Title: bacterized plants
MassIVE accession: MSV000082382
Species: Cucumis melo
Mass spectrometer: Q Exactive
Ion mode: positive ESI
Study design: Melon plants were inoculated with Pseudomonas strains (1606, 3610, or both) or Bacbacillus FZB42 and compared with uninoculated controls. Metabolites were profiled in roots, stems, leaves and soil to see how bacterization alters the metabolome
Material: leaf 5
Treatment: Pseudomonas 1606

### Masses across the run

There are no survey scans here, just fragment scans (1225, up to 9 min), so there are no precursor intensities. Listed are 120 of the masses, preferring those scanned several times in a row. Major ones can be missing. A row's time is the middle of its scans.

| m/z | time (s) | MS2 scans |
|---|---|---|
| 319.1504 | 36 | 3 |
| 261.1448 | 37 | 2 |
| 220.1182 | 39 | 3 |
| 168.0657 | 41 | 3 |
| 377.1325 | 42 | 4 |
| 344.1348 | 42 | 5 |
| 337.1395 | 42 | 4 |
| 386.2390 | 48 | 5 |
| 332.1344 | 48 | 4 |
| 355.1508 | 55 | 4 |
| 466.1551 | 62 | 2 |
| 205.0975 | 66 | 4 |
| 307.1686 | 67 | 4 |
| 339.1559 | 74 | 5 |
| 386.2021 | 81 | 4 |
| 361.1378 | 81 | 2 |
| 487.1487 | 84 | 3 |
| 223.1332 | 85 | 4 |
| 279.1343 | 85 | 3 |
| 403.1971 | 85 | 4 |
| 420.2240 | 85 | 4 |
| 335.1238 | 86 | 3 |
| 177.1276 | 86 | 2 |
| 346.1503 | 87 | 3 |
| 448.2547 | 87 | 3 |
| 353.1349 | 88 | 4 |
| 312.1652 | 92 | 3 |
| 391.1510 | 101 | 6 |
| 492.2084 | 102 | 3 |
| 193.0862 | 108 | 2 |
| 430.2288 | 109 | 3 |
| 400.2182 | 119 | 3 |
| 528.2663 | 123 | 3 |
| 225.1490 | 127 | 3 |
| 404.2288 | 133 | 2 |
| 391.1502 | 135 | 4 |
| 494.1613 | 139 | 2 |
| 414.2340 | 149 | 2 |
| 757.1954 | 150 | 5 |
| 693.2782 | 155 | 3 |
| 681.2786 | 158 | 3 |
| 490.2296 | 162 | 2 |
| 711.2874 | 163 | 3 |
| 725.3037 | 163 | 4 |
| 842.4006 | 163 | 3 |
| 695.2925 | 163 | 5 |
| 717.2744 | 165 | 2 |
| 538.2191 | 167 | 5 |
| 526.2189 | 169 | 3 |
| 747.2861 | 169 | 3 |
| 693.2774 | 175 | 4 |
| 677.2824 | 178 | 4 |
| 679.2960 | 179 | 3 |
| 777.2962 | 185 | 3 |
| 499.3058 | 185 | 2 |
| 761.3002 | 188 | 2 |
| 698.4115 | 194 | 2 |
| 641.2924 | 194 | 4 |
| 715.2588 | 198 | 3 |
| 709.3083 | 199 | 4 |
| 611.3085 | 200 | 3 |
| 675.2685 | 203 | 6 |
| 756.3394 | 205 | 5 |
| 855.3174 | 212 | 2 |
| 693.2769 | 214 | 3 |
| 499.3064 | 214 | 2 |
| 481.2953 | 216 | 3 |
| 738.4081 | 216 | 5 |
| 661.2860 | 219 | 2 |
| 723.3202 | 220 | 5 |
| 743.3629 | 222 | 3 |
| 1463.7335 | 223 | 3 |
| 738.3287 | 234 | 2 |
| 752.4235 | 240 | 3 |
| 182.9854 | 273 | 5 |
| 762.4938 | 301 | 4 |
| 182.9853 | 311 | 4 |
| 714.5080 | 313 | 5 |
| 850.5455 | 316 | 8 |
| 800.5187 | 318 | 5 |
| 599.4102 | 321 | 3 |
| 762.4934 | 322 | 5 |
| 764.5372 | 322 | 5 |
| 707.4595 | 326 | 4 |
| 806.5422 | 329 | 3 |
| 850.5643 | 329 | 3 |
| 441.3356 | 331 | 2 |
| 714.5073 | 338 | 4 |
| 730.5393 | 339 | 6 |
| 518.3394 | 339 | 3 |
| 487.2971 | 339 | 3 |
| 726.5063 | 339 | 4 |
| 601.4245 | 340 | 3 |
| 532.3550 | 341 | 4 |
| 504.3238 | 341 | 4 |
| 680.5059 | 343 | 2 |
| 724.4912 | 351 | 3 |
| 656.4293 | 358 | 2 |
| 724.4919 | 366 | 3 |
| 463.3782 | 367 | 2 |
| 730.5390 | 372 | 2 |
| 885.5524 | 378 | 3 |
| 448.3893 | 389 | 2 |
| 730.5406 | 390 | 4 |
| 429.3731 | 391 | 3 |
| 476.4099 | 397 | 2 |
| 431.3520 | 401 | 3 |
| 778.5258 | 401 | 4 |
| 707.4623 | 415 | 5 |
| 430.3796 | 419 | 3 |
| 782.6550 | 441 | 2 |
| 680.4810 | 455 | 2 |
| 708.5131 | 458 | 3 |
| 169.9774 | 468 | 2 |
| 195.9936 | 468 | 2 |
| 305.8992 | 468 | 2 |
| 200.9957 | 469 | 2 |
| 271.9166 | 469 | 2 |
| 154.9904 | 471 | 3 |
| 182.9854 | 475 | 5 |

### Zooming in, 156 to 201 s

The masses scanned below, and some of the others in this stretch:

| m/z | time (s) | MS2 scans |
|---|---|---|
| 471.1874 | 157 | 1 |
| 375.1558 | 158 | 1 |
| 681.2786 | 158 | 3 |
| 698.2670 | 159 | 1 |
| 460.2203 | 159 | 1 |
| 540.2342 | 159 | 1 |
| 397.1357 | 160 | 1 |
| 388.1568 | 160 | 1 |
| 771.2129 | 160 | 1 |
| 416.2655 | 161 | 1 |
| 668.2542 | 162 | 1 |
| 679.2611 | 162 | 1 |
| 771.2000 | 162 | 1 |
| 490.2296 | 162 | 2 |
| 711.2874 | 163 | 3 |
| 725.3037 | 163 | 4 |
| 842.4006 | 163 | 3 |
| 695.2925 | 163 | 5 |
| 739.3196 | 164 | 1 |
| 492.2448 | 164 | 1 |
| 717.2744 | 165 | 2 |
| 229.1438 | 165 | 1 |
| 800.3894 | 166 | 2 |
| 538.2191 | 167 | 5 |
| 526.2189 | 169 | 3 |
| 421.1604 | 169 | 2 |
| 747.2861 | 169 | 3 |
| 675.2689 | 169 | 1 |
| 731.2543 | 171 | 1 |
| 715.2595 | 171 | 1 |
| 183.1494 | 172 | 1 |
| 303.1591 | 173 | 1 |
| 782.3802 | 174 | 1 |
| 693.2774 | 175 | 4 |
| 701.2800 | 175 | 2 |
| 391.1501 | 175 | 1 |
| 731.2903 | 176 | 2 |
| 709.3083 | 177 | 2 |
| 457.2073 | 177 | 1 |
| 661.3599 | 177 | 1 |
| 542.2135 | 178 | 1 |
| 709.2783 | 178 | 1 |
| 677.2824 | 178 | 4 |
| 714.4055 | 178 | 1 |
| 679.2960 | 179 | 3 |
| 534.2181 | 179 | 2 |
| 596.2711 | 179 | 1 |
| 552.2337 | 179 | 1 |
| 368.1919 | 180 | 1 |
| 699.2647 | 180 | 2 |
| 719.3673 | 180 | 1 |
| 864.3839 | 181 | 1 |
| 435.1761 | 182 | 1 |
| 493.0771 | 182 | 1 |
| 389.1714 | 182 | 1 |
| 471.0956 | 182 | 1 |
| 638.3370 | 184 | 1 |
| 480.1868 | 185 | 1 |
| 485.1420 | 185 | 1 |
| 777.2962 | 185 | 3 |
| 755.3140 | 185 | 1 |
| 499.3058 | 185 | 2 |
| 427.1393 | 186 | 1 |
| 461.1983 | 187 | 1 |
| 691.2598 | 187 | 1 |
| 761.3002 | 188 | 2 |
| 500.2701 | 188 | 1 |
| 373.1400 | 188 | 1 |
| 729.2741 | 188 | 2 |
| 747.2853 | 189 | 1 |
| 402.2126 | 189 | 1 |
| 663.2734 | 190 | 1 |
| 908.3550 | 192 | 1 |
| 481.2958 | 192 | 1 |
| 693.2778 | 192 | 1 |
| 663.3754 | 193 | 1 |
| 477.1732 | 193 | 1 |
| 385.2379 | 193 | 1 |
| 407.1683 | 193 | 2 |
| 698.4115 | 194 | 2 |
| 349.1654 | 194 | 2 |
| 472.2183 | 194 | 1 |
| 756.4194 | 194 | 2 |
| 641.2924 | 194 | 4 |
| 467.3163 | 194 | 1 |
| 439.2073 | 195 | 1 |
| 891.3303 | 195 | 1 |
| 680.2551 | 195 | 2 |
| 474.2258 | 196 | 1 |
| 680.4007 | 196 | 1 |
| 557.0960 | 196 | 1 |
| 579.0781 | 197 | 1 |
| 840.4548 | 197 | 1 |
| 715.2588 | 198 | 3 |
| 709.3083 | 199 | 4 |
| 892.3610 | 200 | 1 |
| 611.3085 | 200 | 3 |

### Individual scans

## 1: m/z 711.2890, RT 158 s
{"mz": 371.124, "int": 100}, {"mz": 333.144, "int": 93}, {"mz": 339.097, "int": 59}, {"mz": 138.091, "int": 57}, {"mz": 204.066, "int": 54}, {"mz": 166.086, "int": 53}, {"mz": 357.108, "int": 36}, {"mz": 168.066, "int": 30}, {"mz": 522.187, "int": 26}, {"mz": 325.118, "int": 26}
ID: Tentative composition C35H43N4O12+. Another ion of the same compound would help confirm this.
Peaks:
  m/z 138.091 C8H12NO+
  m/z 166.086 C9H12NO2+
  m/z 168.066 C8H10NO3+
  m/z 204.066 C11H10NO3+
  m/z 325.118 C18H17N2O4+
  m/z 333.144 C17H21N2O5+
  m/z 339.097 C18H15N2O5+
  m/z 357.108 C18H17N2O6+
  m/z 371.124 C19H19N2O6+
  m/z 522.187 C27H28N3O8+

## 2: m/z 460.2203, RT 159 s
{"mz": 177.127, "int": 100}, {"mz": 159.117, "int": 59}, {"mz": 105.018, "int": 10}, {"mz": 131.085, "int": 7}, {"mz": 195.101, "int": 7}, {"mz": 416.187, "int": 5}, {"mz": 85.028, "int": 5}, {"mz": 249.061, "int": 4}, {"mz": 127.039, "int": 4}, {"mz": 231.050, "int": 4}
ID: Fragments with one fitting formula: 159.117 C12H15+, 131.085 C10H11+, 105.018 C3H5O4+. Tentative formulas, best first: C22H38NO5S2+ 0.11. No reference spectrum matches.

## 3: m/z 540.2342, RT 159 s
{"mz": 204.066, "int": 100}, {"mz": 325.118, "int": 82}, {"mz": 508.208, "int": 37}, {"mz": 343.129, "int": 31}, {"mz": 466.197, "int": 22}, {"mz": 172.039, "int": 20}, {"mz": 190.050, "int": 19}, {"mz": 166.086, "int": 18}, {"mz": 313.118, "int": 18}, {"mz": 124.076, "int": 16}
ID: Tentative composition C28H34N3O8+.
Peaks:
  m/z 124.076 C7H10NO+
  m/z 166.086 C9H12NO2+
  m/z 172.039 C10H6NO2+
  m/z 190.050 C10H8NO3+
  m/z 204.066 C11H10NO3+
  m/z 313.118 C17H17N2O4+
  m/z 325.118 C18H17N2O4+
  m/z 343.129 C18H19N2O5+
  m/z 466.197 C25H28N3O6+ (C3H6O2 lost)
  m/z 508.208 C27H30N3O7+ (CH4O lost)

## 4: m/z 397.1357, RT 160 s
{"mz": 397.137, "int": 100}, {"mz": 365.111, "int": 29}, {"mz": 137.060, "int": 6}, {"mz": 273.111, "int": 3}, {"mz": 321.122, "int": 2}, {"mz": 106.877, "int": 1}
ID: Tentative composition C19H22N2NaO6+. Another ion of the same compound would help confirm this.
Peaks:
  m/z 137.060 C8H9O2+
  m/z 273.111 C14H18NaO4+
  m/z 321.122 C17H18N2NaO3+ (C2H4O3 lost)
  m/z 365.111 C18H18N2NaO5+ (CH4O lost)
  m/z 397.137 C19H22N2NaO6+ precursor

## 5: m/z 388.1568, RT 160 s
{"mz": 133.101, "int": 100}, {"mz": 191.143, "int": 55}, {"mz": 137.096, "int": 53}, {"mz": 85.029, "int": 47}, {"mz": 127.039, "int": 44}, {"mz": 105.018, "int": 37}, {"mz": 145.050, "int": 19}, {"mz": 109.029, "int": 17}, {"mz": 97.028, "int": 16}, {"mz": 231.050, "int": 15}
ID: Fragments with one fitting formula: 145.050 C6H9O4+, 137.096 C9H13O+, 133.101 C10H13+, 127.039 C6H7O3+, 109.029 C6H5O2+, 105.018 C3H5O4+, 97.028 C5H5O2+, 85.029 C4H5O2+. No confident formula. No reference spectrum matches.

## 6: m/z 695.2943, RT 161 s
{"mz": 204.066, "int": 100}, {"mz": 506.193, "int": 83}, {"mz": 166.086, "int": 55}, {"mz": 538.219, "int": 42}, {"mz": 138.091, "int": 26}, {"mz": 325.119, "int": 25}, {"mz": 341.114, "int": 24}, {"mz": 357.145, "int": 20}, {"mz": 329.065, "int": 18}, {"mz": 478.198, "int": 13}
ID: C35H43N4O11+; most likely C35H42N4O11 as [M+H]+. No structure assigned.
Peaks:
  m/z 138.091 C8H12NO+
  m/z 166.086 C9H12NO2+
  m/z 204.066 C11H10NO3+
  m/z 325.119 C18H17N2O4+
  m/z 329.065 C17H13O7+
  m/z 341.114 C18H17N2O5+
  m/z 357.145 C19H21N2O5+
  m/z 478.198 C26H28N3O6+
  m/z 506.193 C27H28N3O7+
  m/z 538.219 C28H32N3O8+

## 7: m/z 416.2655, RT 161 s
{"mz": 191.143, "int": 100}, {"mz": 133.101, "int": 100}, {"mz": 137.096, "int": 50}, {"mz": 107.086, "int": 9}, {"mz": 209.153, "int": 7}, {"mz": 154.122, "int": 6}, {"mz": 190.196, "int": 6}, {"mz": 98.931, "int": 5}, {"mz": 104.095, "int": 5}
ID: C21H38NO7+; most likely C21H34O7 as [M+NH4]+. No structure assigned.
Peaks:
  m/z 107.086 C8H11+
  m/z 133.101 C10H13+
  m/z 137.096 C9H13O+
  m/z 191.143 C13H19O+
  m/z 209.153 C13H21O2+

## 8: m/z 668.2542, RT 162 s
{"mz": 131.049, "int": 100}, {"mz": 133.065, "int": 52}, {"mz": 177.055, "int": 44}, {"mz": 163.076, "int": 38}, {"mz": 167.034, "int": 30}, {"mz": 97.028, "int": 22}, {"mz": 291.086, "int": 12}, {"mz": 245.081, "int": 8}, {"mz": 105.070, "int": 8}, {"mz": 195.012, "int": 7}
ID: Tentative composition C31H42NO15+.
Peaks:
  m/z 97.028 C5H5O2+
  m/z 105.070 C8H9+
  m/z 131.049 C9H7O+
  m/z 133.065 C9H9O+
  m/z 163.076 C10H11O2+
  m/z 167.034 C8H7O4+
  m/z 177.055 C10H9O3+
  m/z 245.081 C14H13O4+
  m/z 291.086 C15H15O6+

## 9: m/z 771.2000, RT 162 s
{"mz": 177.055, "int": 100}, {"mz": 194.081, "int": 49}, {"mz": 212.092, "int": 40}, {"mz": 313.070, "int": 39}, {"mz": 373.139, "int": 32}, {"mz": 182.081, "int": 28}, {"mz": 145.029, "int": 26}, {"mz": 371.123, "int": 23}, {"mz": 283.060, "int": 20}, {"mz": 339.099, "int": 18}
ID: No confident formula. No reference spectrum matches.

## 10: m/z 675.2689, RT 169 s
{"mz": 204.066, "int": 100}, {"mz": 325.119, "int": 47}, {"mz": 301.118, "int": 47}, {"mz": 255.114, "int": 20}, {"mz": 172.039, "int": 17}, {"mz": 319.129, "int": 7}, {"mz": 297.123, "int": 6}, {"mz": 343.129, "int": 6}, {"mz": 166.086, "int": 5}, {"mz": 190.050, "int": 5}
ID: Tentative composition C35H39N4O10+.
Peaks:
  m/z 166.086 C9H12NO2+
  m/z 172.039 C10H6NO2+
  m/z 190.050 C10H8NO3+
  m/z 204.066 C11H10NO3+
  m/z 255.114 C15H15N2O2+
  m/z 297.123 C17H17N2O3+
  m/z 301.118 C16H17N2O4+
  m/z 319.129 C16H19N2O5+
  m/z 325.119 C18H17N2O4+
  m/z 343.129 C18H19N2O5+

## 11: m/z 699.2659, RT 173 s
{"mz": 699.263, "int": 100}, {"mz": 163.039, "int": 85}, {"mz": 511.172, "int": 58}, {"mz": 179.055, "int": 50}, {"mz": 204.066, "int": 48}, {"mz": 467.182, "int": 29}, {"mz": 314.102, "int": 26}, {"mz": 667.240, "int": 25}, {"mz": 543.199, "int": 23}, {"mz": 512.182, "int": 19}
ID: Losses from the precursor: CH4O to 667.240. Tentative formulas, best first: C37H39N4O10+ 0.13. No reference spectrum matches.

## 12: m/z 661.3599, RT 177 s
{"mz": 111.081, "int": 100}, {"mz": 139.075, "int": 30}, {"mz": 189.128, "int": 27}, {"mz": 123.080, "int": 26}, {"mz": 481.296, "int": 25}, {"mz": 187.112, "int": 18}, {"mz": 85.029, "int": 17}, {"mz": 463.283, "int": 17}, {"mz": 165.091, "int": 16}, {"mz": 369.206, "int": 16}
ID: The ion is C36H53O11+. Likely class: Steroids and steroid derivatives.
Peaks:
  m/z 85.029 C4H5O2+
  m/z 111.081 C7H11O+
  m/z 123.080 C8H11O+
  m/z 139.075 C8H11O2+
  m/z 165.091 C10H13O2+
  m/z 187.112 C13H15O+
  m/z 189.128 C13H17O+
  m/z 369.206 C23H29O4+
  m/z 463.283 C30H39O4+
  m/z 481.296 C30H41O5+

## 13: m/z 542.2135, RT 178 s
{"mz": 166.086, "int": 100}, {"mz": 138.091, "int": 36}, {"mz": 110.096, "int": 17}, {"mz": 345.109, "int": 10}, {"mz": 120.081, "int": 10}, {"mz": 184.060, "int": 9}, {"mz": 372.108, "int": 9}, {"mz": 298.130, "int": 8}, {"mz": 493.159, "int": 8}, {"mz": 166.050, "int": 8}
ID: C27H32N3O9+; most likely C27H31N3O9 as [M+H]+. No structure assigned. Likely class: Tetrapyrroles and derivatives.
Peaks:
  m/z 110.096 C7H12N+
  m/z 120.081 C8H10N+
  m/z 138.091 C8H12NO+
  m/z 166.050 C8H8NO3+
  m/z 166.086 C9H12NO2+
  m/z 184.060 C8H10NO4+
  m/z 345.109 C17H17N2O6+
  m/z 372.108 C19H18NO7+
  m/z 493.159 C26H25N2O8+

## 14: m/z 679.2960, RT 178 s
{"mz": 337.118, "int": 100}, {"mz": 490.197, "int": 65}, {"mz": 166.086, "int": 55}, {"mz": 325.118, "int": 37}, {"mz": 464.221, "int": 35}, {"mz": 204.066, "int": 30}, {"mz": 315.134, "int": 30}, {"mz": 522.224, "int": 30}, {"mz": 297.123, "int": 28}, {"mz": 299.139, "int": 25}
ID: [M+H]+ of C35H42N4O10; best candidate, uncertain: Hv-NCC-1, COC(=O)C1C(=O)c2c([nH]c(Cc3[nH]c(C=O)c(C)c3CCO)c2C)C1c1[nH]c(CC2NC(=O)C(C(O)CO)=C2C)c(C)c1CCC(=O)O.
Chance of each structure for C35H42N4O10 [M+H]+:
  Hv-NCC-1, COC(=O)C1C(=O)c2c([nH]c(Cc3[nH]c(C=O)c(C)c3CCO)c2C)C1c1[nH]c(CC2NC(=O)C(C(O)CO)=C2C)c(C)c1CCC(=O)O (0.58)
  other (0.42)
Peaks:
  m/z 166.086 C9H12NO2+
  m/z 204.066 C11H10NO3+
  m/z 297.123 C17H17N2O3+
  m/z 299.139 C17H19N2O3+
  m/z 315.134 C17H19N2O4+
  m/z 325.118 C18H17N2O4+
  m/z 337.118 C19H17N2O4+
  m/z 490.197 C27H28N3O6+
  m/z 522.224 C28H32N3O7+

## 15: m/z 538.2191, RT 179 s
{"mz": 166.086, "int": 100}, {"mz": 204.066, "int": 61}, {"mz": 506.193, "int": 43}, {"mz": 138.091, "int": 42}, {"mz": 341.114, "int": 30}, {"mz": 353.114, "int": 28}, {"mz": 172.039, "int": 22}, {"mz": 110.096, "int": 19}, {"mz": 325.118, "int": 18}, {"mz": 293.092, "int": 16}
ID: C28H32N3O8+; most likely C28H31N3O8 as [M+H]+. No structure assigned.
Peaks:
  m/z 110.096 C7H12N+
  m/z 138.091 C8H12NO+
  m/z 166.086 C9H12NO2+
  m/z 172.039 C10H6NO2+
  m/z 204.066 C11H10NO3+
  m/z 293.092 C17H13N2O3+
  m/z 325.118 C18H17N2O4+
  m/z 341.114 C18H17N2O5+
  m/z 353.114 C19H17N2O5+
  m/z 506.193 C27H28N3O7+ (CH4O lost)

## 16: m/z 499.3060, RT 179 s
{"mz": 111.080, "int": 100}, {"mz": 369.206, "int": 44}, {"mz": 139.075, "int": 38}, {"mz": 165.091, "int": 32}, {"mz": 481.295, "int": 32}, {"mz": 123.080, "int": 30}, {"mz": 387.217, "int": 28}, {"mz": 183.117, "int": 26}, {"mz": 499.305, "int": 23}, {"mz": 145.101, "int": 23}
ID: The ion is C30H43O6+.
Peaks:
  m/z 111.080 C7H11O+
  m/z 123.080 C8H11O+
  m/z 139.075 C8H11O2+
  m/z 145.101 C11H13+
  m/z 165.091 C10H13O2+
  m/z 183.117 C14H15+
  m/z 369.206 C23H29O4+
  m/z 387.217 C23H31O5+
  m/z 481.295 C30H41O5+ (H2O lost)
  m/z 499.305 C30H43O6+ precursor

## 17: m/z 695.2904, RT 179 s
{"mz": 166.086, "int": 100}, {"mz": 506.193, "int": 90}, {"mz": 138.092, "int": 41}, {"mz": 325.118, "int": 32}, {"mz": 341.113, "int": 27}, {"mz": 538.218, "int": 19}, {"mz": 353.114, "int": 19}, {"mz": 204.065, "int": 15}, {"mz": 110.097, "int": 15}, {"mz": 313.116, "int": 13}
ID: C35H43N4O11+; most likely C35H42N4O11 as [M+H]+. No structure assigned.
Peaks:
  m/z 110.097 C7H12N+
  m/z 138.092 C8H12NO+
  m/z 166.086 C9H12NO2+
  m/z 204.065 C11H10NO3+
  m/z 313.116 C14H19NO7+•
  m/z 325.118 C18H17N2O4+
  m/z 341.113 C18H17N2O5+
  m/z 353.114 C19H17N2O5+
  m/z 506.193 C27H28N3O7+
  m/z 538.218 C28H32N3O8+

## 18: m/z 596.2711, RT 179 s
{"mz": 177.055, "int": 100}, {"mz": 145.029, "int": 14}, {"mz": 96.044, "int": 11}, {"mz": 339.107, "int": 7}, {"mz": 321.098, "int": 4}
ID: C29H42NO12+; most likely C29H38O12 as [M+NH4]+. No structure assigned.
Peaks:
  m/z 145.029 C9H5O2+
  m/z 177.055 C10H9O3+
  m/z 321.098 C16H17O7+
  m/z 339.107 C16H19O8+

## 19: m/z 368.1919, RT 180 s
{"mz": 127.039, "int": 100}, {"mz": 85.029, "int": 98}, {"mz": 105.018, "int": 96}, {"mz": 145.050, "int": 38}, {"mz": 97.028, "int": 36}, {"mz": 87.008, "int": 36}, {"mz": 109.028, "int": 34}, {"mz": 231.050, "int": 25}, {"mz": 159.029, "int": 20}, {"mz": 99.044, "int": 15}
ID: C15H30NO9+; most likely C15H26O9 as [M+NH4]+. No structure assigned.
Chance of each structure for C15H26O9 [M+NH4]+:
  CCCCCCOC1OC(COC(=O)CC(=O)O)C(O)C(O)C1O (in silico) (0.18)
  other (0.82)
Peaks:
  m/z 85.029 C4H5O2+
  m/z 87.008 C3H3O3+
  m/z 97.028 C5H5O2+
  m/z 99.044 C5H7O2+
  m/z 105.018 C3H5O4+
  m/z 109.028 C6H5O2+
  m/z 127.039 C6H7O3+
  m/z 145.050 C6H9O4+
  m/z 159.029 C6H7O5+

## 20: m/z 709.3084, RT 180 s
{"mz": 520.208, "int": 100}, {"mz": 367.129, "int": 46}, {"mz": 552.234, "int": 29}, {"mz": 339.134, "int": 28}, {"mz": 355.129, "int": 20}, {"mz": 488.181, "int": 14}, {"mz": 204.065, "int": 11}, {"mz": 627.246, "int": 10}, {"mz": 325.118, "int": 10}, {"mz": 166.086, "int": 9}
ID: Tentative formulas, best first: C36H45N4O11+ 0.11. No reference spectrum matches.

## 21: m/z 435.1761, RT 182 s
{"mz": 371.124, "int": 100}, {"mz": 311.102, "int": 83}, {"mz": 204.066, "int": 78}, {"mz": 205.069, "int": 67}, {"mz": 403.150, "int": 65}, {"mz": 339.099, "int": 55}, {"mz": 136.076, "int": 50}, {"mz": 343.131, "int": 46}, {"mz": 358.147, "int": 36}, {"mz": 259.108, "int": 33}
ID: C21H27N2O8+; most likely C21H26N2O8 as [M+H]+. No structure assigned.
Peaks:
  m/z 136.076 C8H10NO+
  m/z 204.066 C11H10NO3+
  m/z 259.108 C14H15N2O3+
  m/z 339.099 C18H15N2O5+
  m/z 371.124 C19H19N2O6+
  m/z 403.150 C20H23N2O7+ (CH4O lost)

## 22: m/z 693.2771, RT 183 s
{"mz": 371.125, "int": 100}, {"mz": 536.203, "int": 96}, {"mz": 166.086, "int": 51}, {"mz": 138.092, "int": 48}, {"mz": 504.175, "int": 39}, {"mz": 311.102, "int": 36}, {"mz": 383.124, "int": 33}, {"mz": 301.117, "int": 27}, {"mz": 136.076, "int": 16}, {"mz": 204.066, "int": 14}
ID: Tentative composition C35H41N4O11+.
Peaks:
  m/z 136.076 C8H10NO+
  m/z 138.092 C8H12NO+
  m/z 166.086 C9H12NO2+
  m/z 204.066 C11H10NO3+
  m/z 301.117 C16H17N2O4+
  m/z 311.102 C17H15N2O4+
  m/z 371.125 C19H19N2O6+
  m/z 383.124 C20H19N2O6+
  m/z 504.175 C27H26N3O7+
  m/z 536.203 C28H30N3O8+

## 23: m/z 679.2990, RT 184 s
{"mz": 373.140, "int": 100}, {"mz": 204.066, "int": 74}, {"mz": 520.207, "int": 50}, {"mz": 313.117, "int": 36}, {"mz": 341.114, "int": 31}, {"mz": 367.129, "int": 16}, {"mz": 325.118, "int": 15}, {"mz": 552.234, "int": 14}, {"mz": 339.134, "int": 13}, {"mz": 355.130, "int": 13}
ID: [M+H]+ of C35H42N4O10; best candidate, uncertain: Hv-NCC-1, COC(=O)C1C(=O)c2c([nH]c(Cc3[nH]c(C=O)c(C)c3CCO)c2C)C1c1[nH]c(CC2NC(=O)C(C(O)CO)=C2C)c(C)c1CCC(=O)O. This scan alone may not settle the call.
Chance of each structure for C35H42N4O10 [M+H]+:
  Hv-NCC-1, COC(=O)C1C(=O)c2c([nH]c(Cc3[nH]c(C=O)c(C)c3CCO)c2C)C1c1[nH]c(CC2NC(=O)C(C(O)CO)=C2C)c(C)c1CCC(=O)O (0.51)
  other (0.49)
Peaks:
  m/z 204.066 C11H10NO3+
  m/z 313.117 C17H17N2O4+
  m/z 325.118 C18H17N2O4+
  m/z 339.134 C19H19N2O4+
  m/z 341.114 C18H17N2O5+
  m/z 355.130 C19H19N2O5+
  m/z 367.129 C20H19N2O5+
  m/z 373.140 C19H21N2O6+
  m/z 520.207 C28H30N3O7+
  m/z 552.234 C29H34N3O8+

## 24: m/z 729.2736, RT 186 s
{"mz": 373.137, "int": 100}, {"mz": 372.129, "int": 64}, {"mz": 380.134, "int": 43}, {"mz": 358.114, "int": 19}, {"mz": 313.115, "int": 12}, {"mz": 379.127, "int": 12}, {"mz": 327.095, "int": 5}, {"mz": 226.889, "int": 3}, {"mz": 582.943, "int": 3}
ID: Tentative composition C36H42N4NaO11+. Another ion of the same compound would help confirm this.
Peaks:
  m/z 327.095 C15H16N2NaO5+
  m/z 358.114 C15H20NO9+
  m/z 372.129 C16H22NO9+
  m/z 373.137 C17H22N2NaO6+
  m/z 379.127 C19H20N2NaO5+
  m/z 380.134 C18H22NO8+

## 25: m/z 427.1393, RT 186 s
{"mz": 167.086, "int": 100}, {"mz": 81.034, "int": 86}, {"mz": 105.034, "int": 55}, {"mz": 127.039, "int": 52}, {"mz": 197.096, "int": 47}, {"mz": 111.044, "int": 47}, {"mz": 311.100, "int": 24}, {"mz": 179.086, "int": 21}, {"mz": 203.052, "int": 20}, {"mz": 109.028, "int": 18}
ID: Tentative composition C23H23O8+.
Peaks:
  m/z 81.034 C5H5O+
  m/z 105.034 C7H5O+
  m/z 109.028 C6H5O2+
  m/z 111.044 C6H7O2+
  m/z 127.039 C6H7O3+
  m/z 167.086 C13H11+
  m/z 179.086 C14H11+
  m/z 197.096 C14H13O+

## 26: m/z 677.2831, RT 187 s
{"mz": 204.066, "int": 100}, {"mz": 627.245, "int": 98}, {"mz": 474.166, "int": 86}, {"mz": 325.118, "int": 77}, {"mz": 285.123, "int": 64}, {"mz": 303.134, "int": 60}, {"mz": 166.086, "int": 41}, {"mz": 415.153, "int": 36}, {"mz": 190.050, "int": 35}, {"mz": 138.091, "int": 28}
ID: C35H41N4O10+; most likely C35H40N4O10 as [M+H]+. No structure assigned.
Peaks:
  m/z 138.091 C8H12NO+
  m/z 166.086 C9H12NO2+
  m/z 190.050 C10H8NO3+
  m/z 204.066 C11H10NO3+
  m/z 285.123 C16H17N2O3+
  m/z 303.134 C16H19N2O4+
  m/z 325.118 C18H17N2O4+
  m/z 474.166 C26H24N3O6+
  m/z 627.245 C34H35N4O8+

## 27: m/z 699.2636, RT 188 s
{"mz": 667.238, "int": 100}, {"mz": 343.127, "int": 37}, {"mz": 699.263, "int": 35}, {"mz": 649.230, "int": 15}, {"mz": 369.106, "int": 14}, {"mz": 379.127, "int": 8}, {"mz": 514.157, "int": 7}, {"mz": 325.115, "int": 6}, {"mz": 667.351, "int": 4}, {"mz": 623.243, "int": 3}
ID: Comes out with scan 26, and together they fit one molecule, C35H40N4O10, as [M+H]+ there and [M+Na]+ here. That would make the ion C35H40N4NaO10+.
Chance of each structure for C35H40N4O10 [M+Na]+:
  Ep-PxB-3, COC(=O)C1C(=O)c2c([nH]c(Cc3[nH]c(C=O)c(C)c3CCO)c2C)C1c1[nH]c(C=C2NC(=O)C(C(O)CO)=C2C)c(C)c1CCC(=O)O (in silico) (0.21)
  other (0.79)
Peaks:
  m/z 343.127 C16H20N2NaO5+
  m/z 369.106 C17H18N2NaO6+
  m/z 379.127 C19H20N2NaO5+
  m/z 514.157 C26H25N3NaO7+
  m/z 667.238 C34H36N4NaO9+ (CH4O lost)
  m/z 699.263 C35H40N4NaO10+ precursor

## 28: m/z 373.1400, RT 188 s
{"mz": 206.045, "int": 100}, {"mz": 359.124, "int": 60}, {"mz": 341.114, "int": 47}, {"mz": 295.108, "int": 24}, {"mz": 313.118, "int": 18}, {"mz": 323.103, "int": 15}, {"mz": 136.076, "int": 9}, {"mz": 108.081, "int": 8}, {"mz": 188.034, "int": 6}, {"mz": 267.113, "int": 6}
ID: The ion is C19H21N2O6+.
Peaks:
  m/z 108.081 C7H10N+
  m/z 136.076 C8H10NO+
  m/z 188.034 C10H6NO3+
  m/z 206.045 C10H8NO4+
  m/z 267.113 C16H15N2O2+
  m/z 295.108 C17H15N2O3+ (C2H6O3 lost)
  m/z 313.118 C17H17N2O4+ (C2H4O2 lost)
  m/z 323.103 C18H15N2O4+
  m/z 341.114 C18H17N2O5+ (CH4O lost)
  m/z 359.124 C18H19N2O6+ (CH2 lost)

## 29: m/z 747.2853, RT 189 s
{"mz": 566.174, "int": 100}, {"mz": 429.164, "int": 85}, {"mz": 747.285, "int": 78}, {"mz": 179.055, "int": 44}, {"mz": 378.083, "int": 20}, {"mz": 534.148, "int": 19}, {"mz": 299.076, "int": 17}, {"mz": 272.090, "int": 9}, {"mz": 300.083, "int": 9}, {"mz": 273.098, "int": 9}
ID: Tentative composition C37H47O16+. Another ion of the same compound would help confirm this.

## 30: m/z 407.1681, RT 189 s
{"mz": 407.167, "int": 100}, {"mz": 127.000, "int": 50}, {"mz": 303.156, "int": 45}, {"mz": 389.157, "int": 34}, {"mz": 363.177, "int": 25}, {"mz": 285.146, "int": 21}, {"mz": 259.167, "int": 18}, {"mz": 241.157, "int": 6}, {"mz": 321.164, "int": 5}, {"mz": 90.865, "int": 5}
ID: C19H28NaO8+; most likely C19H28O8 as [M+Na]+. No structure assigned.
Peaks:
  m/z 127.000 C3H4NaO4+
  m/z 241.157 C15H22NaO+
  m/z 259.167 C15H24NaO2+
  m/z 285.146 C16H22NaO3+
  m/z 303.156 C16H24NaO4+
  m/z 363.177 C18H28NaO6+ (CO2 lost)
  m/z 389.157 C19H26NaO7+ (H2O lost)
  m/z 407.167 C19H28NaO8+ precursor

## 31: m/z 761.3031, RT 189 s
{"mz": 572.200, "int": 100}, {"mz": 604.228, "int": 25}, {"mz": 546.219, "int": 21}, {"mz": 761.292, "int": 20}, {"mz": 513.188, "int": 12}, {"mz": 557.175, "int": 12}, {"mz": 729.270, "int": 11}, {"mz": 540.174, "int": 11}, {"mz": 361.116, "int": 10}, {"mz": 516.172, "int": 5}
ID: Tentative composition C36H50NaO16+. This scan alone may not settle the call. Some main peaks are unassigned, so the spectrum may be mixed.

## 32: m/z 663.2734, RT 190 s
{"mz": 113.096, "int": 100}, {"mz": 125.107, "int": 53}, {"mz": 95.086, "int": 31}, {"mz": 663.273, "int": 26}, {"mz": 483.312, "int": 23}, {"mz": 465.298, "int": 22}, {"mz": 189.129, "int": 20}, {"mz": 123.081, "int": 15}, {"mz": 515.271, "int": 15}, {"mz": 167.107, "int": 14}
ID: Fragments with one fitting formula: 167.107 C10H15O2+, 125.107 C7H13N2+, 123.081 C8H11O+, 113.096 C7H13O+, 95.086 C7H11+. No confident formula. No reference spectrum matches.

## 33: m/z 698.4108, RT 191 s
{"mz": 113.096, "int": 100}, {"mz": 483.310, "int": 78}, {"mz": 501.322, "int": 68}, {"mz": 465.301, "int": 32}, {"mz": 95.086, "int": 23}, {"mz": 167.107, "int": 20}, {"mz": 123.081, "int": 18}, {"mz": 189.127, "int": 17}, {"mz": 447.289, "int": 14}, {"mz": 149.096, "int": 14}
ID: C36H60NO12+; most likely C36H56O12 as [M+NH4]+. No structure assigned. Likely class: Steroids and steroid derivatives.
Chance of each structure for C36H56O12 [M+NH4]+:
  CC(C)(O)CCC(=O)C(C)(O)C1C(O)CC2(C)C3CC=C4C(CC(OC5OC(CO)C(O)C(O)C5O)C(=O)C4(C)C)C3(C)C(=O)CC12C (0.13)
  other (0.87)
Peaks:
  m/z 95.086 C7H11+
  m/z 113.096 C7H13O+
  m/z 123.081 C8H11O+
  m/z 149.096 C10H13O+
  m/z 167.107 C10H15O2+
  m/z 189.127 C13H17O+
  m/z 501.322 C30H45O6+

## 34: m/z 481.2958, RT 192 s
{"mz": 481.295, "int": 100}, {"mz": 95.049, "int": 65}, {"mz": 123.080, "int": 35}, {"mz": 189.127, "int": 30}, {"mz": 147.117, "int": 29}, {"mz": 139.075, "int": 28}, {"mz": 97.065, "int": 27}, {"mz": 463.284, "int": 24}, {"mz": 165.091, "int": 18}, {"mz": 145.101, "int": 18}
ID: The ion is C30H41O5+. Likely class: Steroids and steroid derivatives. May be an in-source fragment.
Peaks:
  m/z 95.049 C6H7O+
  m/z 97.065 C6H9O+
  m/z 123.080 C8H11O+
  m/z 139.075 C8H11O2+
  m/z 145.101 C11H13+
  m/z 147.117 C11H15+
  m/z 165.091 C10H13O2+
  m/z 189.127 C13H17O+
  m/z 463.284 C30H39O4+ (H2O lost)
  m/z 481.295 C30H41O5+ precursor

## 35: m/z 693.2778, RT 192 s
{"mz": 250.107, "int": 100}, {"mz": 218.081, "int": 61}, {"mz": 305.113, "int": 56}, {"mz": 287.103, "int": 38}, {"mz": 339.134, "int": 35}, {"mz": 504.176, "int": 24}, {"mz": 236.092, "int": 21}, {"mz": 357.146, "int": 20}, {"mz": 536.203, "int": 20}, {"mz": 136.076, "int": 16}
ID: The ion is C35H41N4O11+. Another ion of the same compound would help confirm this.
Peaks:
  m/z 136.076 C8H10NO+
  m/z 218.081 C12H12NO3+
  m/z 236.092 C12H14NO4+
  m/z 250.107 C13H16NO4+
  m/z 287.103 C15H15N2O4+
  m/z 305.113 C15H17N2O5+
  m/z 339.134 C19H19N2O4+
  m/z 357.146 C19H21N2O5+
  m/z 504.176 C27H26N3O7+
  m/z 536.203 C28H30N3O8+

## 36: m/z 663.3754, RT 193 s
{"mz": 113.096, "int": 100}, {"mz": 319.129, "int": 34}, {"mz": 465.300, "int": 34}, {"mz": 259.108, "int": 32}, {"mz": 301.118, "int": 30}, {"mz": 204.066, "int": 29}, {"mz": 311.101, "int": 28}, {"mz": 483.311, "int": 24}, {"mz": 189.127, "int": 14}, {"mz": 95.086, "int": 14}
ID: Tentative composition C36H55O11+.
Chance of each structure for C36H56O12 [M+H-H2O]+:
  CC(C)(O)CCC(=O)C(C)(O)C1C(O)CC2(C)C3CC=C4C(CC(OC5OC(CO)C(O)C(O)C5O)C(=O)C4(C)C)C3(C)C(=O)CC12C (0.10)
  other (0.90)
Peaks:
  m/z 95.086 C7H11+
  m/z 113.096 C7H13O+
  m/z 189.127 C13H17O+
  m/z 465.300 C30H41O4+
  m/z 483.311 C30H43O5+

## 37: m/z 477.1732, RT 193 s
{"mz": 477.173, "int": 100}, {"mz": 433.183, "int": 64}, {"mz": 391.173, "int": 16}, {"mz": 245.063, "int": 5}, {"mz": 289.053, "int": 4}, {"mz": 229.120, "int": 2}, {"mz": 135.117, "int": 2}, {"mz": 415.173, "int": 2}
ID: C22H30NaO10+; most likely C22H30O10 as [M+Na]+. No structure assigned.
Peaks:
  m/z 245.063 C8H14NaO7+
  m/z 289.053 C9H14NaO9+
  m/z 391.173 C19H28NaO7+ (C3H2O3 lost)
  m/z 433.183 C21H30NaO8+ (CO2 lost)
  m/z 477.173 C22H30NaO10+ precursor

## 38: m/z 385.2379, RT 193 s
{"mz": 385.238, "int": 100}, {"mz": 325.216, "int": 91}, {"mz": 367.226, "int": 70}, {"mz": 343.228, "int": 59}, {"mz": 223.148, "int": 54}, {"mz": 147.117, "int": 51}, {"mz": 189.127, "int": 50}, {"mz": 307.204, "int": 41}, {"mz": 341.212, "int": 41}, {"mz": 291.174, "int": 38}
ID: The ion is C24H33O4+. Likely class: Steroids and steroid derivatives. May be an in-source fragment.
Peaks:
  m/z 147.117 C11H15+
  m/z 189.127 C13H17O+
  m/z 223.148 C17H19+
  m/z 291.174 C21H23O+
  m/z 325.216 C22H29O2+ (C2H4O2 lost)
  m/z 341.212 C22H29O3+ (C2H4O lost)
  m/z 343.228 C22H31O3+ (C2H2O lost)
  m/z 367.226 C24H31O3+ (H2O lost)
  m/z 385.238 C24H33O4+ precursor

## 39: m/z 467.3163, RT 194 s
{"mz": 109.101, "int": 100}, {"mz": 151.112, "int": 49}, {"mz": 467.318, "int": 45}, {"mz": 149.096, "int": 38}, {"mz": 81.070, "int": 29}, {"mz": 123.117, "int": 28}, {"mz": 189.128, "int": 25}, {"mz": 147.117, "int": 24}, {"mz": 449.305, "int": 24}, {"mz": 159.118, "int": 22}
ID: The ion is C30H43O4+.
Peaks:
  m/z 81.070 C6H9+
  m/z 109.101 C8H13+
  m/z 123.117 C9H15+
  m/z 147.117 C11H15+
  m/z 149.096 C10H13O+
  m/z 151.112 C10H15O+
  m/z 159.118 C12H15+
  m/z 189.128 C13H17O+
  m/z 449.305 C30H41O3+ (H2O lost)
  m/z 467.318 C30H43O4+ precursor

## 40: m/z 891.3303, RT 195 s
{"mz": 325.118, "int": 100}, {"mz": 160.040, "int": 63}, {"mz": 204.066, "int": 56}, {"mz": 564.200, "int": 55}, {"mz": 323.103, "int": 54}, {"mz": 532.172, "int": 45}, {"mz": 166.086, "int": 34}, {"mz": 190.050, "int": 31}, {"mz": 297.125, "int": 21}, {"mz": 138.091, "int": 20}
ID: Fragments with one fitting formula: 166.086 C9H12NO2+, 138.091 C8H12NO+. No confident formula. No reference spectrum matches.

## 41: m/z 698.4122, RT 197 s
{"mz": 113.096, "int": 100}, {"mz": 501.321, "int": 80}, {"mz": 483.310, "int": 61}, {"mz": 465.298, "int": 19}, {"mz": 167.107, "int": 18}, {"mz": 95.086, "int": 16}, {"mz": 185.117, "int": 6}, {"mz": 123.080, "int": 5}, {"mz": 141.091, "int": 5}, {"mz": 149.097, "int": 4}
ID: C36H60NO12+; most likely C36H56O12 as [M+NH4]+. No structure assigned. Likely class: Steroids and steroid derivatives.
Chance of each structure for C36H56O12 [M+NH4]+:
  CC(C)(O)CCC(=O)C(C)(O)C1C(O)CC2(C)C3CC=C4C(CC(OC5OC(CO)C(O)C(O)C5O)C(=O)C4(C)C)C3(C)C(=O)CC12C (0.13)
  other (0.87)
Peaks:
  m/z 95.086 C7H11+
  m/z 113.096 C7H13O+
  m/z 123.080 C8H11O+
  m/z 141.091 C8H13O2+
  m/z 149.097 C10H13O+
  m/z 167.107 C10H15O2+
  m/z 185.117 C10H17O3+
  m/z 501.321 C30H45O6+

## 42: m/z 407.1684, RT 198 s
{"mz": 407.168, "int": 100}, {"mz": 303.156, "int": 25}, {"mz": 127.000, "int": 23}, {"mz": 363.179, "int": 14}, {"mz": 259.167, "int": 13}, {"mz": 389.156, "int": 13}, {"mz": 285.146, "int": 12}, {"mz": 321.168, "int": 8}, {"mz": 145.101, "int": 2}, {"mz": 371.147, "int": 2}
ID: C19H28NaO8+; most likely C19H28O8 as [M+Na]+. No structure assigned.
Peaks:
  m/z 127.000 C3H4NaO4+
  m/z 145.101 C11H13+
  m/z 259.167 C15H24NaO2+
  m/z 285.146 C16H22NaO3+
  m/z 303.156 C16H24NaO4+
  m/z 321.168 C16H26NaO5+ (C3H2O3 lost)
  m/z 363.179 C18H28NaO6+ (CO2 lost)
  m/z 389.156 C19H26NaO7+ (H2O lost)
  m/z 407.168 C19H28NaO8+ precursor

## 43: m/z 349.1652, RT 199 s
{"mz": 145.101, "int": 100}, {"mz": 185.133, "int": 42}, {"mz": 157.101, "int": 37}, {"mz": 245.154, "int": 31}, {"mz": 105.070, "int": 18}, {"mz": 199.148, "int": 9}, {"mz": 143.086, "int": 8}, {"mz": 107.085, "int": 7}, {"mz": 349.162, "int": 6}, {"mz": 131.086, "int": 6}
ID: Tentative composition C19H25O6+.
Peaks:
  m/z 105.070 C8H9+
  m/z 107.085 C8H11+
  m/z 131.086 C10H11+
  m/z 143.086 C11H11+
  m/z 145.101 C11H13+
  m/z 157.101 C12H13+
  m/z 185.133 C14H17+
  m/z 199.148 C15H19+
  m/z 245.154 C16H21O2+
  m/z 349.162 C19H25O6+ precursor

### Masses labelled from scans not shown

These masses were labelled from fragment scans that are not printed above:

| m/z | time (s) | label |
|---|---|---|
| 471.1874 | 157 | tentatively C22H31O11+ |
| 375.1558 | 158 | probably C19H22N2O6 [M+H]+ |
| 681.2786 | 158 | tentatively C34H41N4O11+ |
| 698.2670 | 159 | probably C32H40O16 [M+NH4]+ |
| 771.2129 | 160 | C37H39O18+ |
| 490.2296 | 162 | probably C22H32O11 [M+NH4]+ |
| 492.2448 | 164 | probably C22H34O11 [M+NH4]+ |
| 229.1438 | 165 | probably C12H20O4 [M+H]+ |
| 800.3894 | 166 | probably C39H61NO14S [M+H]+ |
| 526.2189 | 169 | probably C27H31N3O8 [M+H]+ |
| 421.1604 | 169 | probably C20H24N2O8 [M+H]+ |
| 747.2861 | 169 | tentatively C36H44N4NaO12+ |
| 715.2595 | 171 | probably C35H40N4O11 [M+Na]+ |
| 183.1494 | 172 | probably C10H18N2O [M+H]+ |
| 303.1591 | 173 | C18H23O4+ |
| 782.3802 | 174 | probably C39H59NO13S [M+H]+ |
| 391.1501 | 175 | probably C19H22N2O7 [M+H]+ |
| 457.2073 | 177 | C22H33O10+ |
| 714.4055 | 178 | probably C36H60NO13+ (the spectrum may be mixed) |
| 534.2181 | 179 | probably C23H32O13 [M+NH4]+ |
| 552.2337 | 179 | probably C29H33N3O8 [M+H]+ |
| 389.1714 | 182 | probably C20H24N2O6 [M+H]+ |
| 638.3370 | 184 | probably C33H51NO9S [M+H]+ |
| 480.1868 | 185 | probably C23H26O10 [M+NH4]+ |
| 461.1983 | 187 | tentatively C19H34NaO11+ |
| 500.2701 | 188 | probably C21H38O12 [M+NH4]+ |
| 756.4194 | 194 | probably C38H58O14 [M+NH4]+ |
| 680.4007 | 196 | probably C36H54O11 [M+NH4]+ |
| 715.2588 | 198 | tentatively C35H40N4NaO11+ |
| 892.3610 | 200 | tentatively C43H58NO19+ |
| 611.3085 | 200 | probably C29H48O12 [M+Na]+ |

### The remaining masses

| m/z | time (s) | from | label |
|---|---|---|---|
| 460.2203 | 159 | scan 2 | unassigned |
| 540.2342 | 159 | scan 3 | tentatively C28H34N3O8+ |
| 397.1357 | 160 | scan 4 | tentatively C19H22N2NaO6+ |
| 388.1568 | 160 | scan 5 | unassigned |
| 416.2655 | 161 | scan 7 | probably C21H34O7 [M+NH4]+ |
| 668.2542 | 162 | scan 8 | tentatively C31H42NO15+ |
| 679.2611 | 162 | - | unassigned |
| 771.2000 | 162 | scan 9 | unassigned |
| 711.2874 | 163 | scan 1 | tentatively C35H43N4O12+ |
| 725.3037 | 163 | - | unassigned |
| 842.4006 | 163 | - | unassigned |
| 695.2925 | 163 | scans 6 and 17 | probably C35H42N4O11 [M+H]+ |
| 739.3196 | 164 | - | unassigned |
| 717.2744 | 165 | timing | probably [M+Na]+ of the molecule that gives 695.2925 (C35H42N4O11) |
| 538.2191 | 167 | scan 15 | probably C28H31N3O8 [M+H]+ |
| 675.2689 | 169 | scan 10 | tentatively C35H39N4O10+ |
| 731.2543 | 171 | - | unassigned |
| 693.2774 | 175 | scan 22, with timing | probably [M+H]+ of the molecule that gives 715.2595 (C35H40N4O11) |
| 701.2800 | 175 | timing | probably [M+Na]+ of the molecule that gives 679.2960 (tentatively Hv-NCC-1) |
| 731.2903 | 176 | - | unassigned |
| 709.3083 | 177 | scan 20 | unassigned |
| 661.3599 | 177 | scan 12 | C36H53O11+ |
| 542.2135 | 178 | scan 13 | probably C27H31N3O9 [M+H]+ |
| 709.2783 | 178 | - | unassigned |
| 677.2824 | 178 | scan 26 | probably C35H40N4O10 [M+H]+ |
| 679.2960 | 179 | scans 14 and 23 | tentatively Hv-NCC-1, C35H42N4O10 [M+H]+ |
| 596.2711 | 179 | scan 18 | probably C29H38O12 [M+NH4]+ |
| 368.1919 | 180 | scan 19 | probably C15H26O9 [M+NH4]+ |
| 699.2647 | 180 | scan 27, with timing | probably [M+Na]+ of the molecule that gives 677.2824 (C35H40N4O10) |
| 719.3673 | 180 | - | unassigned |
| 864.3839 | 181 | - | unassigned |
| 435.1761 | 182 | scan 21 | probably C21H26N2O8 [M+H]+ |
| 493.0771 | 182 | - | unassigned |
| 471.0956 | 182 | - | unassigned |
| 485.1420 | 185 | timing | probably [M+Na]+ of the molecule that gives 480.1868 (C23H26O10) |
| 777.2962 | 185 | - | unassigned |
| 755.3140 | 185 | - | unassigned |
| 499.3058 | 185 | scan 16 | C30H43O6+ |
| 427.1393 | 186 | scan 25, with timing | probably [M+H-2H2O]+ of the molecule that gives 480.1868 (C23H26O10) |
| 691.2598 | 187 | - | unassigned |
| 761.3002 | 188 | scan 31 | tentatively C36H50NaO16+ (the spectrum may be mixed) |
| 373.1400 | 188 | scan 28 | C19H21N2O6+ |
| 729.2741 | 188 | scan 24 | tentatively C36H42N4NaO11+ |
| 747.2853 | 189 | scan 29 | tentatively C37H47O16+ |
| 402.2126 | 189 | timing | probably [M+NH4]+ of the molecule that gives 407.1683 (C19H28O8) |
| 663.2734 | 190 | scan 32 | unassigned |
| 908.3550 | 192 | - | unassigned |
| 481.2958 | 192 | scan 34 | C30H41O5+ |
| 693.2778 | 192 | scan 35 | probably C35H41N4O11+ |
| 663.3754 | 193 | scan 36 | tentatively C36H55O11+ |
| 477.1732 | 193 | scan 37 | probably C22H30O10 [M+Na]+ |
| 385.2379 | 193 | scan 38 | C24H33O4+ |
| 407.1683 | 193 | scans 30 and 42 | probably C19H28O8 [M+Na]+ |
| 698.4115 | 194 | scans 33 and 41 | probably C36H56O12 [M+NH4]+ |
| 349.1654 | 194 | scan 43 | tentatively C19H25O6+ |
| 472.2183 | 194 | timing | probably [M+NH4]+ of the molecule that gives 477.1732 (C22H30O10) |
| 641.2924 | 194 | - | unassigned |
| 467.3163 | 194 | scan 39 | C30H43O4+ |
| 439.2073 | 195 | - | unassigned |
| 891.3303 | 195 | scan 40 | unassigned |
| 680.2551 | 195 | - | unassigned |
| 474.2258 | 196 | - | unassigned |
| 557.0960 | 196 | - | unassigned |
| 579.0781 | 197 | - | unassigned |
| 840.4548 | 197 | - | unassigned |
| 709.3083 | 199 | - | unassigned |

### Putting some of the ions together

- At 163 s, 2 masses probably come from one molecule, C35H42N4O11: 695.2925 [M+H]+ and 717.2744 [M+Na]+.
- At 171 s, 2 masses probably come from one molecule, C35H40N4O11: 715.2595 [M+Na]+ and 693.2774 [M+H]+.
- At 178 s, 2 masses probably come from one molecule, C35H40N4O10: 677.2824 [M+H]+ and 699.2647 [M+Na]+.
- At 179 s, 2 masses probably come from one molecule, tentatively Hv-NCC-1 (C35H42N4O10): 679.2960 [M+H]+ and 701.2800 [M+Na]+.
- At 185 s, 3 masses probably come from one molecule, C23H26O10: 480.1868 [M+NH4]+, 485.1420 [M+Na]+ and 427.1393 [M+H-2H2O]+.
- At 193 s, 2 masses probably come from one molecule, C22H30O10: 477.1732 [M+Na]+ and 472.2183 [M+NH4]+.
- At 193 s, 2 masses probably come from one molecule, C19H28O8: 407.1683 [M+Na]+ and 402.2126 [M+NH4]+.